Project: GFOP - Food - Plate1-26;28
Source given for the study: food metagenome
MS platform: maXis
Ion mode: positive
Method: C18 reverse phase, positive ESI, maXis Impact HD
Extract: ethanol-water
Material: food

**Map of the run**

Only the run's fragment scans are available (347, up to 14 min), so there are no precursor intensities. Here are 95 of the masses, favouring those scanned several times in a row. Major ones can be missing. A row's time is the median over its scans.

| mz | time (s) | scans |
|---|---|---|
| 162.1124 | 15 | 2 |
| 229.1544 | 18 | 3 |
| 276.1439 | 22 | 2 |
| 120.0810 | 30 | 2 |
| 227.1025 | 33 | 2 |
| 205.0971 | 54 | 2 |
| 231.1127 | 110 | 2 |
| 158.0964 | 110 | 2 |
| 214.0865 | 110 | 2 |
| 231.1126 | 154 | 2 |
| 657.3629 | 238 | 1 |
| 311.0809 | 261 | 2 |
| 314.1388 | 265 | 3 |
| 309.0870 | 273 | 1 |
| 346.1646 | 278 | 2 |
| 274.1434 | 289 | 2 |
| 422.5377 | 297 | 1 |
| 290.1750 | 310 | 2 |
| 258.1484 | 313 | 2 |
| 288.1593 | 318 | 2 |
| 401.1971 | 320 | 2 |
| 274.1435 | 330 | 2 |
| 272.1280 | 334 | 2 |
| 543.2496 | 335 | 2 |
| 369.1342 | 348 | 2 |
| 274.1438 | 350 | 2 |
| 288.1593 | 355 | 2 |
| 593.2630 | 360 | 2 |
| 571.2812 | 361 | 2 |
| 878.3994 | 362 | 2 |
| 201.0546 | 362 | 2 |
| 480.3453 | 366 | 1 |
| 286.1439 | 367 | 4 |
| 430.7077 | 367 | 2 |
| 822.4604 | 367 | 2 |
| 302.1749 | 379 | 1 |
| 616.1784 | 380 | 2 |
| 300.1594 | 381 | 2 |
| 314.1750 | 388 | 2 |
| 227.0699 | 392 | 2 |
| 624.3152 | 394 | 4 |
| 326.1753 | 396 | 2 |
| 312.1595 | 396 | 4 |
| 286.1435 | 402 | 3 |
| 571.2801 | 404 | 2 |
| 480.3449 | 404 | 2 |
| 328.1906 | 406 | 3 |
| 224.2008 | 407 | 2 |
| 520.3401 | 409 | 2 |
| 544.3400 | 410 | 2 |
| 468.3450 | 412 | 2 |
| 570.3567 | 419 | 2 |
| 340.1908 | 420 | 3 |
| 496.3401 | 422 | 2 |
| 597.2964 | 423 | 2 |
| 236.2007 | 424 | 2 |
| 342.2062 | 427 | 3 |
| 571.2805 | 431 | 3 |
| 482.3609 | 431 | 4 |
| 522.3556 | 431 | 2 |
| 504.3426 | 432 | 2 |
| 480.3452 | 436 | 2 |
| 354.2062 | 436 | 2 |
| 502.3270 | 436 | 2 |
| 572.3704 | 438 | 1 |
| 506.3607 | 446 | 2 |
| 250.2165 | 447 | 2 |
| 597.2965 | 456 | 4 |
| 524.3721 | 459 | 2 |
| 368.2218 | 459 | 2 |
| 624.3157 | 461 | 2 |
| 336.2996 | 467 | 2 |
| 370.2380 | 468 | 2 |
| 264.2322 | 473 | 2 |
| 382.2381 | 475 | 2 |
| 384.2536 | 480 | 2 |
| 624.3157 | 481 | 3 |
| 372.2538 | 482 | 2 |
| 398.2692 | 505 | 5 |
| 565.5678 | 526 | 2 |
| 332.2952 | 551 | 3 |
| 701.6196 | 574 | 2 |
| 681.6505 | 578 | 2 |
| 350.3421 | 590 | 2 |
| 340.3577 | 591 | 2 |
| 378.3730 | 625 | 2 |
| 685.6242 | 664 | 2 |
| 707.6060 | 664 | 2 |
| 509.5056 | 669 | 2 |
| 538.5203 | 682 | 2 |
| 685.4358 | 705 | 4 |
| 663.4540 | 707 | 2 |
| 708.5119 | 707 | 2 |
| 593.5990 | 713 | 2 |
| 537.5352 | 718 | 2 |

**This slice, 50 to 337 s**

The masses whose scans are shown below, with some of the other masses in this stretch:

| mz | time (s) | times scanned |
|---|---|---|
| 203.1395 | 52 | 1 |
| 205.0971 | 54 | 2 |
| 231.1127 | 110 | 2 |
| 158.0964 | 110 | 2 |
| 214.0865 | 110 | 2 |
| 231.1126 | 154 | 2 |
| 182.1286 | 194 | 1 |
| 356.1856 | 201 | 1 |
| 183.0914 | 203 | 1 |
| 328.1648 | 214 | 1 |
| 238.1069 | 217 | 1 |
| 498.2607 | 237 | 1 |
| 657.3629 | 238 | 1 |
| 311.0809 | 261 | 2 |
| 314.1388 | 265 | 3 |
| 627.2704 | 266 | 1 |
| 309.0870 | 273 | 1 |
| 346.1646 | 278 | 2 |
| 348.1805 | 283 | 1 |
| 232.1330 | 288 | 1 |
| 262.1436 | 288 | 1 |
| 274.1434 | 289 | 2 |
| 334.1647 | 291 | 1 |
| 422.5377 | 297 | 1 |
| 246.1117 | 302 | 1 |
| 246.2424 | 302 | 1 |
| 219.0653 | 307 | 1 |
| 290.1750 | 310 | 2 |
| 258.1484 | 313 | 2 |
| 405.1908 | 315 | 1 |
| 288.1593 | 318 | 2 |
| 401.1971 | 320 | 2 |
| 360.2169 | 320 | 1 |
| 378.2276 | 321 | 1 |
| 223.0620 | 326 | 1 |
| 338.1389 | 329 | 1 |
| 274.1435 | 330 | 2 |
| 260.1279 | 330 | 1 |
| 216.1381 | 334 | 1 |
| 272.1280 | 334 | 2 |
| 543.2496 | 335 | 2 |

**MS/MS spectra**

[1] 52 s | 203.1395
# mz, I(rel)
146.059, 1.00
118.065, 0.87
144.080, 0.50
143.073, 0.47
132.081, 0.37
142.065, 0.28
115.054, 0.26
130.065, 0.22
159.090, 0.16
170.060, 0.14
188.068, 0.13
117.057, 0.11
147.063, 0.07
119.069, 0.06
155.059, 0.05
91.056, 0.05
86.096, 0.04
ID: The ion is C9H19N2O3+. Some main peaks are unassigned, so the spectrum may be mixed.

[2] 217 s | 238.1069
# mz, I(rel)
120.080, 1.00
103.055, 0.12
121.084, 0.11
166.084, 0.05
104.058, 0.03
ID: Tentative composition C12H16NO4+. This ion alone may not settle the call.
Annotated peaks: 120.080 C8H10N+; 103.055 C8H7+

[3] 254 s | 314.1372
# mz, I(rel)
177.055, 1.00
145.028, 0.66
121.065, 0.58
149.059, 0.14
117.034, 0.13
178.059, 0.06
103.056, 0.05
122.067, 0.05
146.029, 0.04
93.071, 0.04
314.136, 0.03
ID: Neutral formula C18H19NO4 ([M+H]+); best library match feruloyltyramine, SMILES COc1cc(C=CC(=O)NCCc2ccc(O)cc2)ccc1O. Isomers are not excluded. Belongs to Benzenoids / Phenols.
Annotated peaks: 314.136 precursor; 177.055 C10H9O3+ feruloyl acylium; 149.059 C9H9O2+ from *C=Cc1ccc(O)c(OC)c1; 145.028 C9H5O2+; 121.065 C8H9O+ from *CCc1ccc(O)cc1; 117.034 C8H5O+

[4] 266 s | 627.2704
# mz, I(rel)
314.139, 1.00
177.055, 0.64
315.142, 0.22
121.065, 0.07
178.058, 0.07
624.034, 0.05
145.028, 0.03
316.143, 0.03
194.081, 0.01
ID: Appears at about the same time as scan 3, and the two masses fit one molecule, C18H19NO4, as [M+H]+ there and [2M+H]+ here. So this ion is probably C36H39N2O8+.
Annotated peaks: 314.139 C18H20NO4+; 177.055 C10H9O3+; 121.065 C8H9O+

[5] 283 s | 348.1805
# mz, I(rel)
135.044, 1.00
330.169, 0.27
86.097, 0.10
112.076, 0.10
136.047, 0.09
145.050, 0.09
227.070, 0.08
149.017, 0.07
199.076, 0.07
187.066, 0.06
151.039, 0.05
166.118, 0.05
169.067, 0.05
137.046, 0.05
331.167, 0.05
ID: C19H26NO5+; most likely C19H25NO5 as [M+H]+. No structure assigned. Class: Benzodioxoles.
Annotated peaks: 330.169 C19H24NO4+ (H2O lost); 199.076 C13H11O2+; 151.039 C8H7O3+; 145.050 C6H9O4+; 135.044 C8H7O2+; 112.076 C6H10NO+; 86.097 C5H12N+
Chance of each structure for C19H25NO5 [M+H]+: 18% O=C(C=CCCC(O)C(O)c1ccc2c(c1)OCO2)N1CCCCC1 (in silico); 82% none of these

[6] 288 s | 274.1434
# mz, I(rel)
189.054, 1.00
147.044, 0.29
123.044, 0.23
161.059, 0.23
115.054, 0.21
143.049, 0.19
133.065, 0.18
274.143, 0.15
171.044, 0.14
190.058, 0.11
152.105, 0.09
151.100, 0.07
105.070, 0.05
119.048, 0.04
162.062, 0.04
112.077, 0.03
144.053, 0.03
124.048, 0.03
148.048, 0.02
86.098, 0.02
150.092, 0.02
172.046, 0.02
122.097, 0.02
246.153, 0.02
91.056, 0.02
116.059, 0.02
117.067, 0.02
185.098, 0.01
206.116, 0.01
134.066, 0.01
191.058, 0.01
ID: The ion is C16H20NO3+.
Annotated peaks: 274.143 precursor; 189.054 C11H9O3+ (C5H11N lost); 171.044 C11H7O2+; 161.059 C10H9O2+; 147.044 C9H7O2+; 143.049 C10H7O+; 133.065 C9H9O+; 123.044 C7H7O2+; 119.048 C8H7O+; 115.054 C9H7+; 105.070 C8H9+

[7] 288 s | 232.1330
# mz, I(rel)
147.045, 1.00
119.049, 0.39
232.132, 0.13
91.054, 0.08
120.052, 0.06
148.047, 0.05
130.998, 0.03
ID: The ion is C14H18NO2+. Class: Cinnamic acids and derivatives.
Annotated peaks: 232.132 precursor; 147.045 C9H7O2+ (C5H11N lost); 119.049 C8H7O+; 91.054 C7H7+

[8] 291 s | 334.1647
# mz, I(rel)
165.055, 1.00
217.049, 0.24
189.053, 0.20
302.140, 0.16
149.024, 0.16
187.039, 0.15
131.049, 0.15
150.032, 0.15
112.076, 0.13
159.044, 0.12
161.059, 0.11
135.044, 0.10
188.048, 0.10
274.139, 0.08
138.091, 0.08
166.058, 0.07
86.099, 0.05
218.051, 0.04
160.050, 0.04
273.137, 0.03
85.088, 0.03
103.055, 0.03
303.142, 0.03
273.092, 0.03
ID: Tentatively COC(c1ccc2c(c1)OCO2)C(O)C=CC(=O)N1CCCCC1 (C18H23NO5, [M+H]+). Class: Benzodioxoles.
Annotated peaks: 302.140 C17H20NO4+ (CH4O lost); 217.049 C12H9O4+; 187.039 C11H7O3+; 165.055 C9H9O3+; 161.059 C10H9O2+; 159.044 C10H7O2+; 150.032 C8H6O3+•; 149.024 C8H5O3+; 138.091 C8H12NO+; 135.044 C8H7O2+; 131.049 C9H7O+; 112.076 C6H10NO+
Chance of each structure for C18H23NO5 [M+H]+: 56% COC(c1ccc2c(c1)OCO2)C(O)C=CC(=O)N1CCCCC1; 44% none of these

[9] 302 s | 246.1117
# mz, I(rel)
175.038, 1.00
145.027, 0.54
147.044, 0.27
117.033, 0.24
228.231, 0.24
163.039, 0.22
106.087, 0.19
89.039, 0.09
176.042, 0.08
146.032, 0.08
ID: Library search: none. Formula: undetermined. Small ions: 89.039 C7H5+.

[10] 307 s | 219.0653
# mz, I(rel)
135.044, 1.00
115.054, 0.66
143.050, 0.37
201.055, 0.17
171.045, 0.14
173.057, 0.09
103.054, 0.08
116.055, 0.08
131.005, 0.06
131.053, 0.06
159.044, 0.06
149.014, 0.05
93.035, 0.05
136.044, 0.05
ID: Tentatively Piperic Acid, O=C(O)C=CC=Cc1ccc2c(c1)OCO2 (C12H10O4, [M+H]+). Class: Benzodioxoles.
Annotated peaks: 201.055 C12H9O3+ (H2O lost); 159.044 C10H7O2+ (C2H4O2 lost); 143.050 C10H7O+ (C2H4O3 lost); 135.044 C8H7O2+ (C4H4O2 lost); 115.054 C9H7+; 103.054 C8H7+
Chance of each structure for C12H10O4 [M+H]+: 52% Piperic Acid, O=C(O)C=CC=Cc1ccc2c(c1)OCO2; 6% 4-(1,3-benzodioxol-5-ylmethylidene)oxolan-2-one, O=C1CC(=Cc2ccc3c(c2)OCO3)CO1; 6% O=C(O)C=C1CCc2cc3c(cc21)OCO3; 36% none of these

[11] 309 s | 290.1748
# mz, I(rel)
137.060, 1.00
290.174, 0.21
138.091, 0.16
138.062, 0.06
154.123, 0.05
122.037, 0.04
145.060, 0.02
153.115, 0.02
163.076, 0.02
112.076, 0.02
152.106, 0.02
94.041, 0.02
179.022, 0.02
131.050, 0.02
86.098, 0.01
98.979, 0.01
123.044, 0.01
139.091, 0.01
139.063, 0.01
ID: The ion is C17H24NO3+. Class: Phenols.
Annotated peaks: 290.174 precursor; 154.123 C9H16NO+; 138.091 C8H12NO+; 137.060 C8H9O2+

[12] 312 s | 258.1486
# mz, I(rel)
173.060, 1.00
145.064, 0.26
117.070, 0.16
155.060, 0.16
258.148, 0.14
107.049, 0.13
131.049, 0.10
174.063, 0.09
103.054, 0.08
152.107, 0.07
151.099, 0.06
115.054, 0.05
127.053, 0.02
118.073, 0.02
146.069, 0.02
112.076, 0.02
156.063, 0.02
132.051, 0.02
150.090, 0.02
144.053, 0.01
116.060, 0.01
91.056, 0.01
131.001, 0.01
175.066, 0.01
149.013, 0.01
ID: The ion is C16H20NO2+.
Annotated peaks: 258.148 precursor; 173.060 C11H9O2+ (C5H11N lost); 152.107 C9H14NO+; 145.064 C10H9O+; 131.049 C9H7O+; 117.070 C9H9+; 115.054 C9H7+; 107.049 C7H7O+; 103.054 C8H7+

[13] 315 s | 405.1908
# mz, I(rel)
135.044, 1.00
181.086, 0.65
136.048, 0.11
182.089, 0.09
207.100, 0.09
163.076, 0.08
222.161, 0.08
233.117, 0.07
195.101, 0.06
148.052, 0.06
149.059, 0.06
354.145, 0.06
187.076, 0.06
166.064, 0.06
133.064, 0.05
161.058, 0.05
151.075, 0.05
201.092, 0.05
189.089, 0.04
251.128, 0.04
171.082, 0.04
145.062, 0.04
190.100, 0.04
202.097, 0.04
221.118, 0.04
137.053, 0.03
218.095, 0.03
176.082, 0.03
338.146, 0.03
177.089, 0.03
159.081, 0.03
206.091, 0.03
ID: Tentatively dihydroclusin, COc1cc(CC(CO)C(CO)Cc2ccc3c(c2)OCO3)cc(OC)c1OC (C22H28O7, [M+H]+).
Annotated peaks: 251.128 C14H19O4+; 233.117 C14H17O3+; 201.092 C13H13O2+; 195.101 C11H15O3+; 187.076 C12H11O2+; 181.086 C10H13O3+; 163.076 C10H11O2+; 151.075 C9H11O2+; 149.059 C9H9O2+; 135.044 C8H7O2+
Chance of each structure for C22H28O7 [M+H]+: 68% dihydroclusin, COc1cc(CC(CO)C(CO)Cc2ccc3c(c2)OCO3)cc(OC)c1OC; 32% none of these

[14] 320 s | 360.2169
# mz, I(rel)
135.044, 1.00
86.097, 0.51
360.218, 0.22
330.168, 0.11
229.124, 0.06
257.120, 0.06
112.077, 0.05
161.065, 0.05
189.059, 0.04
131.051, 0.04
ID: The ion is C21H30NO4+. Class: Benzodioxoles.
Annotated peaks: 360.218 precursor; 135.044 C8H7O2+; 86.097 C5H12N+

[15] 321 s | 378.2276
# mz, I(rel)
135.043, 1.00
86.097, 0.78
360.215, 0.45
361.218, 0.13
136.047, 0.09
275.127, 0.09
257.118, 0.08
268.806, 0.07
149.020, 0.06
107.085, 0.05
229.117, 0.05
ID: The ion is C21H32NO5+. This ion alone may not settle the call.
Annotated peaks: 275.127 C16H19O4+; 135.043 C8H7O2+; 107.085 C8H11+; 86.097 C5H12N+

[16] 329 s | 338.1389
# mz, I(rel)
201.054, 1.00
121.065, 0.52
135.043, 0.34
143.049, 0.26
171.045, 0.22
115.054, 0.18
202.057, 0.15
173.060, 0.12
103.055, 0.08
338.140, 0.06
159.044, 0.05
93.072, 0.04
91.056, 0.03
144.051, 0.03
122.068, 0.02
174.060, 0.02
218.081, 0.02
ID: The ion is C20H20NO4+. Class: Benzodioxoles.
Annotated peaks: 338.140 precursor; 201.054 C12H9O3+; 173.060 C11H9O2+; 171.045 C11H7O2+; 159.044 C10H7O2+; 143.049 C10H7O+; 135.043 C8H7O2+; 121.065 C8H9O+; 115.054 C9H7+; 103.055 C8H7+

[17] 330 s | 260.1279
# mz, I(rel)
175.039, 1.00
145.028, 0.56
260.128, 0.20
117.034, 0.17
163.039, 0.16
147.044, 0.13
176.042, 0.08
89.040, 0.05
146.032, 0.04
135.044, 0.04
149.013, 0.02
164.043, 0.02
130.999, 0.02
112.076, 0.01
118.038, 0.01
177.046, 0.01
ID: Neutral formula C15H17NO3 ([M+H]+); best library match Ilepcimide, SMILES C(=CC(=O)N1CCCCC1)c1ccc2c(c1)OCO2. A positional isomer or stereoisomer could give the same spectrum. Class: Phenylpropanoids and polyketides > Cinnamic acids and derivatives.
Annotated peaks: 260.128 precursor; 175.039 C10H7O3+ from *C(=O)C=Cc1ccc2c(c1)OCO2; 163.039 C9H7O3+ caffeoyl acylium; 147.044 C9H7O2+ coumaroyl acylium; 145.028 C9H5O2+; 135.044 C8H7O2+; 117.034 C8H5O+; 112.076 C6H10NO+ from *C(=O)N1CCCCC1; 89.040 C7H5+

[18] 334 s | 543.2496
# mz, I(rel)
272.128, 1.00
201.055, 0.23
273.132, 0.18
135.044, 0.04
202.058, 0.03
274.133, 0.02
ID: The ion is C32H35N2O6+. Class: Benzodioxoles.
Annotated peaks: 272.128 C16H18NO3+; 201.055 C12H9O3+; 135.044 C8H7O2+

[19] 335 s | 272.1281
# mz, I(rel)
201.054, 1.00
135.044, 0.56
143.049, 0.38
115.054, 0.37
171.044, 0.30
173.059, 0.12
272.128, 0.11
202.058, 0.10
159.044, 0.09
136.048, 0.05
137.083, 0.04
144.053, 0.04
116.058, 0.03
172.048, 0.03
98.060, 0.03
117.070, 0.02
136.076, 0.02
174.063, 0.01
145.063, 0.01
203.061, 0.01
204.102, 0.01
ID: [M+H]+, C16H17NO3, O=C(C=CC=Cc1ccc2c(c1)OCO2)N1CCCC1, Piperyline [level 2] A positional isomer or stereoisomer could give the same spectrum. Belongs to Benzodioxoles.
Annotated peaks: 272.128 precursor; 201.054 C12H9O3+ from *C(=O)C=CC=Cc1ccc2c(c1)OCO2; 173.059 C11H9O2+ from *C=CC=Cc1ccc2c(c1)OCO2; 171.044 C11H7O2+; 159.044 C10H7O2+; 143.049 C10H7O+; 136.076 C8H10NO+; 135.044 C8H7O2+; 117.070 C9H9+; 115.054 C9H7+; 98.060 C5H8NO+ from *C(=O)N1CCCC1

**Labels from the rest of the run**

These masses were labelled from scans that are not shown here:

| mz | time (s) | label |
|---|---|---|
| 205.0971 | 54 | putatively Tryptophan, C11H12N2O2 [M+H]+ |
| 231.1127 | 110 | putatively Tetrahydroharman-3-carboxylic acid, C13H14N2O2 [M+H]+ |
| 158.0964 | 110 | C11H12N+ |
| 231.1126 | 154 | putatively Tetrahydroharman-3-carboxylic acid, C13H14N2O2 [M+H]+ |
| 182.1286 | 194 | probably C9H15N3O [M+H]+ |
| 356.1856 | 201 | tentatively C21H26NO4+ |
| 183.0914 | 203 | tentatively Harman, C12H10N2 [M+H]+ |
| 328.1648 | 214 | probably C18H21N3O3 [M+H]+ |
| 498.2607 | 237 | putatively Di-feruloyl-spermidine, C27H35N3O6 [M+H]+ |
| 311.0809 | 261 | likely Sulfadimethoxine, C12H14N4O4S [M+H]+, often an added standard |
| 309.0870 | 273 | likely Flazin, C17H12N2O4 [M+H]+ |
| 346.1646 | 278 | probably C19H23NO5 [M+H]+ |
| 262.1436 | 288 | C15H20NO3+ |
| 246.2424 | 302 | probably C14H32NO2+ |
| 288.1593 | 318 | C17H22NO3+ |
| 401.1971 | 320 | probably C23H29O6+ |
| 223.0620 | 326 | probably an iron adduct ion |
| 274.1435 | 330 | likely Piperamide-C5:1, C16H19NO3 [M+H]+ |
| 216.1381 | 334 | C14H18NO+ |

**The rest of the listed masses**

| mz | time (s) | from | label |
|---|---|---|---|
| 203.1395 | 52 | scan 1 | probably C9H19N2O3+ (the spectrum may be mixed) |
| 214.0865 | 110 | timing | probably [M+H-NH3]+ of the molecule that gives 231.1127 (putatively Tetrahydroharman-3-carboxylic acid) |
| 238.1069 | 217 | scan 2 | tentatively C12H16NO4+ |
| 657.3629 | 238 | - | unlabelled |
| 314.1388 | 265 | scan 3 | putatively feruloyltyramine, C18H19NO4 [M+H]+ |
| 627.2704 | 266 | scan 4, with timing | probably [2M+H]+ of the molecule that gives 314.1388 (putatively feruloyltyramine) |
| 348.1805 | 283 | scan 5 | probably C19H25NO5 [M+H]+ |
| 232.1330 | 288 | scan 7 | C14H18NO2+ |
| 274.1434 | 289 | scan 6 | C16H20NO3+ |
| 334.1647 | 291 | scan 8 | tentatively COC(c1ccc2c(c1)OCO2)C(O)C=CC(=O)N1CCCCC1, C18H23NO5 [M+H]+ |
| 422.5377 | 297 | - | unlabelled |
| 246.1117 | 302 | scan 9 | unlabelled |
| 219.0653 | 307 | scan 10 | tentatively Piperic Acid, C12H10O4 [M+H]+ |
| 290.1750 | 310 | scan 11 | C17H24NO3+ |
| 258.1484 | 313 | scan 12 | C16H20NO2+ |
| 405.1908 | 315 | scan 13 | tentatively dihydroclusin, C22H28O7 [M+H]+ |
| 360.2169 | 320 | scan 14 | C21H30NO4+ |
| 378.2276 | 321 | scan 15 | probably C21H32NO5+ |
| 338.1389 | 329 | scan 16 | C20H20NO4+ |
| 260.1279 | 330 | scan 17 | putatively Ilepcimide, C15H17NO3 [M+H]+ |
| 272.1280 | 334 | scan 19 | putatively Piperyline, C16H17NO3 [M+H]+ |
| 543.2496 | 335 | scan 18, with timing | probably [2M+H]+ of the molecule that gives 272.1280 (putatively Piperyline) |

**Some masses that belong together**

- At 110 s, 2 masses probably come from one molecule, putatively Tetrahydroharman-3-carboxylic acid (C13H14N2O2): 231.1127 [M+H]+ and 214.0865 [M+H-NH3]+.
- At 265 s, 2 masses probably come from one molecule, putatively feruloyltyramine (C18H19NO4): 314.1388 [M+H]+ and 627.2704 [2M+H]+.
- At 334 s, 2 masses probably come from one molecule, putatively Piperyline (C16H17NO3): 272.1280 [M+H]+ and 543.2496 [2M+H]+.